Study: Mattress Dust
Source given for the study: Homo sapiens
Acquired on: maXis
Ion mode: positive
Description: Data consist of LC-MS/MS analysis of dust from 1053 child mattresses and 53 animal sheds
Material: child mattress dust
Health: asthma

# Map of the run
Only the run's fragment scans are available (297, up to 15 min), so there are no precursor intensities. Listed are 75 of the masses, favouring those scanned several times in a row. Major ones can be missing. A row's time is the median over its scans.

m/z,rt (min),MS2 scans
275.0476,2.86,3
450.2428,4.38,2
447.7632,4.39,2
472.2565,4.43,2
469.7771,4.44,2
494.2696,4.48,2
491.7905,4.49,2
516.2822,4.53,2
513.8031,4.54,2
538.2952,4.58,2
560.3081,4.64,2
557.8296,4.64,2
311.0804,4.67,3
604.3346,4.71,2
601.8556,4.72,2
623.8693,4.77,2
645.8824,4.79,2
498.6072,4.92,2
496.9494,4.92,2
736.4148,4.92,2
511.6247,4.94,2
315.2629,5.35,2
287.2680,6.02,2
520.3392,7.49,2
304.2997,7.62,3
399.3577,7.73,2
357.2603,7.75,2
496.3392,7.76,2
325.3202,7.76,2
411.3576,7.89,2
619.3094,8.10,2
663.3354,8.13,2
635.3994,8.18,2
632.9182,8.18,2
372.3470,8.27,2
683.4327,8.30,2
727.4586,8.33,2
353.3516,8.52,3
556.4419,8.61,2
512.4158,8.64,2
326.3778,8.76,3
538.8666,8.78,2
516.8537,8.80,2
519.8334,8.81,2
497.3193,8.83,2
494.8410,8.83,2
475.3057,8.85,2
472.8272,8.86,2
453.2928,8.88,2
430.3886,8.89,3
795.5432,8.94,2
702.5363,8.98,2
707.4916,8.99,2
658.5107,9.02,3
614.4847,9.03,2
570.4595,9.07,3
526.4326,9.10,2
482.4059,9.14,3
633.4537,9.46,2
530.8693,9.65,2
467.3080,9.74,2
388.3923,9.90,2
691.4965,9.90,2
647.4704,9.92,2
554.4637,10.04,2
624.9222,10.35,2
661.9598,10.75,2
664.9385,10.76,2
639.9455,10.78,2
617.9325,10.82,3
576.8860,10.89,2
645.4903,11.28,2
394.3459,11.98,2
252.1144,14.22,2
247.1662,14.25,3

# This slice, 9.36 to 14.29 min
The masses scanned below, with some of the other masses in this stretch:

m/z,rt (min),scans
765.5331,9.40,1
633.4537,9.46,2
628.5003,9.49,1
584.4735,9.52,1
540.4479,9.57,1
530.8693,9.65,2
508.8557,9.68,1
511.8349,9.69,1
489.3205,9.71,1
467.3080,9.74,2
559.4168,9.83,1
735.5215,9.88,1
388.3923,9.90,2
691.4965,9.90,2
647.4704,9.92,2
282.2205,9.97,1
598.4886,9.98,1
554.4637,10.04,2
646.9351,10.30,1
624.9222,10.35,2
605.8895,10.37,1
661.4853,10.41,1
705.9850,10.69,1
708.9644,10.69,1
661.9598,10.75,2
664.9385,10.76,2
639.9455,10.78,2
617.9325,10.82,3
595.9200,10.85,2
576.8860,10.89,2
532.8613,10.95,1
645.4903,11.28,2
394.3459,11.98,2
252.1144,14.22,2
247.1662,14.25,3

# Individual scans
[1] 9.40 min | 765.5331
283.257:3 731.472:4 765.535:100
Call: Composition C38H78NaO13+; not identified further. Another ion of the same compound would help confirm this.

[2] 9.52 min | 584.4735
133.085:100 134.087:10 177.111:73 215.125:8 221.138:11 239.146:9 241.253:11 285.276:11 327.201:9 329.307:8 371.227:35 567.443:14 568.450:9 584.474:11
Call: Tentatively CCCCCCCCCCCCCCOCCOCCOCCOCCOCCOCCOCCOCCO or a related isomer (C30H62O9, [M+NH4]+). Class: Organooxygen compounds.
Fragment ions:
  584.474 = C30H66NO9+ precursor
  567.443 = C30H63O9+
  371.227 = C16H35O9+
  327.201 = C14H31O8+
  285.276 = C18H37O2+
  241.253 = C16H33O+
  239.146 = C10H23O6+
  221.138 = C10H21O5+
  215.125 = C11H19O4+
  133.085 = C6H13O3+

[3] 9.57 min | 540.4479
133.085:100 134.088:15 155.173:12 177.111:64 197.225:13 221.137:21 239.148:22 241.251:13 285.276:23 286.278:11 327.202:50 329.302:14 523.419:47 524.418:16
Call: Likely formula C28H58O8 ([M+NH4]+, ion C28H62NO8+). Class: Organooxygen compounds. A better scan would help confirm this.
Fragment ions:
  524.418 = C27H58NO8+
  523.419 = C28H59O8+
  327.202 = C14H31O8+
  285.276 = C18H37O2+
  241.251 = C16H33O+
  239.148 = C10H23O6+
  197.225 = C14H29+
Structure candidates for C28H58O8 [M+NH4]+, most likely first:
  36% CCCCCCCCCCCCCCOCCOCCOCCOCCOCCOCCOCCO
  64% something else

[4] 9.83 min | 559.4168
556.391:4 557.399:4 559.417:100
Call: Best ion formula, uncertain: C29H60NaO8+. A better scan would help confirm this.

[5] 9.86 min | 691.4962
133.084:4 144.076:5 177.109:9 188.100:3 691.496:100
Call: Best ion formula, uncertain: C35H72NaO11+. Another ion of the same compound would help confirm this.

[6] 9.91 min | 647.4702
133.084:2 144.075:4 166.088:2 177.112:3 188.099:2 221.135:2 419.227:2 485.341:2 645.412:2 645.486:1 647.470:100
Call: Best ion formula, uncertain: C33H68NaO10+. A better scan would help confirm this.

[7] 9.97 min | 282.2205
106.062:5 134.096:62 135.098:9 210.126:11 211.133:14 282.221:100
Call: [M+H]+ of C20H27N; best candidate, uncertain: N-phenyl-4-(2,4,4-trimethylpentan-2-yl)aniline, CC(C)(C)CC(C)(C)c1ccc(Nc2ccccc2)cc1. Class: Benzene and substituted derivatives.
Fragment ions:
  282.221 = C20H28N+ precursor
  210.126 = C15H16N+
  134.096 = C9H12N+
Structure candidates for C20H27N [M+H]+, most likely first:
  58% N-phenyl-4-(2,4,4-trimethylpentan-2-yl)aniline, CC(C)(C)CC(C)(C)c1ccc(Nc2ccccc2)cc1
  10% DBDPA, CC(C)(C)c1ccc(Nc2ccc(C(C)(C)C)cc2)cc1
  6% 4-(2-methylheptan-2-yl)-N-phenylaniline, CCCCCC(C)(C)c1ccc(Nc2ccccc2)cc1
  26% something else

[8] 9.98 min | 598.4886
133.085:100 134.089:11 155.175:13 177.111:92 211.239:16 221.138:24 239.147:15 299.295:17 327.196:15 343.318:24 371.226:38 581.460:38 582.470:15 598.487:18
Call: Tentatively CCCCCCCCCCCCCCCOCCOCCOCCOCCOCCOCCOCCOCCO or a related isomer (C31H64O9, [M+NH4]+). Class: Organooxygen compounds.
Fragment ions:
  598.487 = C31H68NO9+ precursor
  581.460 = C31H65O9+
  371.226 = C16H35O9+
  299.295 = C19H39O2+
  239.147 = C10H23O6+
Structure candidates for C31H64O9 [M+NH4]+, most likely first:
  41% CCCCCCCCCCCCCCCOCCOCCOCCOCCOCCOCCOCCOCCO
  59% something else

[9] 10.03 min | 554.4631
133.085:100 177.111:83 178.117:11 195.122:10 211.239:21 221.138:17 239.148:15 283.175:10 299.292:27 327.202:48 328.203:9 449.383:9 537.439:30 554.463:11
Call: Tentatively CCCCCCCCCCCCCCCOCCOCCOCCOCCOCCOCCOCCO or a related isomer (C29H60O8, [M+NH4]+). Class: Organooxygen compounds.
Fragment ions:
  554.463 = C29H64NO8+ precursor
  537.439 = C29H61O8+
  449.383 = C25H53O6+
  327.202 = C14H31O8+
  299.292 = C19H39O2+
  283.175 = C12H27O7+
  239.148 = C10H23O6+
  195.122 = C8H19O5+

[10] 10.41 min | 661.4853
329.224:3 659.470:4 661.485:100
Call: Composition C34H70NaO10+; not identified further. Another ion of the same compound would help confirm this.

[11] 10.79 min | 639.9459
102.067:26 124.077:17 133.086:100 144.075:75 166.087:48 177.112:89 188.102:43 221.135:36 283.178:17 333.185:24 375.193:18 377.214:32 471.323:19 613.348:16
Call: Small ions: 144.075 C5H10N3O2+, 124.077 C7H10NO+. No confident formula. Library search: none.

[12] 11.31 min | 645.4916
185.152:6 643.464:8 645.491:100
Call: Best ion formula, uncertain: C34H70NaO9+. Another ion of the same compound would help confirm this.

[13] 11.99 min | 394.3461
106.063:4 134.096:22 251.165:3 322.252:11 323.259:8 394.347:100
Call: [M+H]+ of C28H43N; best candidate, uncertain: DODPA, CC(C)(C)CC(C)(C)c1ccc(Nc2ccc(C(C)(C)CC(C)(C)C)cc2)cc1. Class: Benzene and substituted derivatives.
Fragment ions:
  394.347 = C28H44N+ precursor
  322.252 = C23H32N+
  134.096 = C9H12N+
Structure candidates for C28H43N [M+H]+, most likely first:
  69% DODPA, CC(C)(C)CC(C)(C)c1ccc(Nc2ccc(C(C)(C)CC(C)(C)C)cc2)cc1
  12% CCCCCC(C)(C)c1ccc(Nc2ccc(C(C)(C)CCCCC)cc2)cc1
  4% CCC(C)(C)C(C)(C)c1ccc(Nc2ccc(C(C)(C)C(C)(C)CC)cc2)cc1
  15% something else

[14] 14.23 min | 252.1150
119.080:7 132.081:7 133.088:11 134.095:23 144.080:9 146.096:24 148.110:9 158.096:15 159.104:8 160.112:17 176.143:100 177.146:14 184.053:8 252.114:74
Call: Small ions: 119.080 C4H11N2O2+. Formula candidates: C14H19ClNO+ 0.46. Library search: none.

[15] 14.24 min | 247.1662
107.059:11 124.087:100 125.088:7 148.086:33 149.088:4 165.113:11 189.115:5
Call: Best ion formula, uncertain: C12H19N6+.
Fragment ions:
  189.115 = C10H13N4+
  165.113 = C8H13N4+
  148.086 = C8H10N3+
  124.087 = C6H10N3+
  107.059 = C6H7N2+

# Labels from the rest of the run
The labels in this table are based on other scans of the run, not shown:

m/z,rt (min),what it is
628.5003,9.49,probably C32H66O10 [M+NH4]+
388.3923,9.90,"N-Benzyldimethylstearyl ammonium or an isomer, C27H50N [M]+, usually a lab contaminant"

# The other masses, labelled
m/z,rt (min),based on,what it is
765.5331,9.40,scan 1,probably C38H78NaO13+
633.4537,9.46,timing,probably [M+Na]+ of the molecule that gives 628.5003 (C32H66O10)
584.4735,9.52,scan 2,"tentatively CCCCCCCCCCCCCCOCCOCCOCCOCCOCCOCCOCCOCCO or an isomer, C30H62O9 [M+NH4]+, usually a lab contaminant"
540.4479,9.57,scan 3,probably C28H58O8 [M+NH4]+
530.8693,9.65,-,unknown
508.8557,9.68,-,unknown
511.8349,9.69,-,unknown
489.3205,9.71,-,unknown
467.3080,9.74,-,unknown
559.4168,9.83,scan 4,tentatively C29H60NaO8+
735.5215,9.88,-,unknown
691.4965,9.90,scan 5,tentatively C35H72NaO11+
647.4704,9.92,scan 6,tentatively C33H68NaO10+
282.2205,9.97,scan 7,"tentatively N-phenyl-4-(2,4,4-trimethylpentan-2-yl)aniline, C20H27N [M+H]+, usually a lab contaminant"
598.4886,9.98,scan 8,"tentatively CCCCCCCCCCCCCCCOCCOCCOCCOCCOCCOCCOCCOCCO or an isomer, C31H64O9 [M+NH4]+, usually a lab contaminant"
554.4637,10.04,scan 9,"tentatively CCCCCCCCCCCCCCCOCCOCCOCCOCCOCCOCCOCCO or an isomer, C29H60O8 [M+NH4]+, usually a lab contaminant"
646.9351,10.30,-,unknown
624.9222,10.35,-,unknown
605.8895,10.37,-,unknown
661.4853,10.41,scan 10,probably C34H70NaO10+
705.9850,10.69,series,"probably a PEG-type polymer or detergent, in a series 44.026 Da apart in neutral mass"
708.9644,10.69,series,"probably a PEG-type polymer or detergent, in a series 44.026 Da apart in neutral mass"
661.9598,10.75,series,"probably a PEG-type polymer or detergent, in a series 44.026 Da apart in neutral mass"
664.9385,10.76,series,"probably a PEG-type polymer or detergent, in a series 44.026 Da apart in neutral mass"
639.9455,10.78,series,"probably a PEG-type polymer or detergent, in a series 44.026 Da apart in neutral mass"
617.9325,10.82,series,"probably a PEG-type polymer or detergent, in a series 44.026 Da apart in neutral mass"
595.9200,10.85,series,"probably a PEG-type polymer or detergent, in a series 44.026 Da apart in neutral mass"
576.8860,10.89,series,"probably a PEG-type polymer or detergent, in a series 44.026 Da apart in neutral mass"
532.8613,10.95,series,"probably a PEG-type polymer or detergent, in a series 44.026 Da apart in neutral mass"
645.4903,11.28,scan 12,tentatively C34H70NaO9+
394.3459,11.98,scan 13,"tentatively DODPA, C28H43N [M+H]+, usually a lab contaminant"
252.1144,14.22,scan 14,unknown
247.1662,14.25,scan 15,tentatively C12H19N6+

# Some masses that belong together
- At 9.49 min, 2 masses probably come from one molecule, C32H66O10: 628.5003 [M+NH4]+ and 633.4537 [M+Na]+.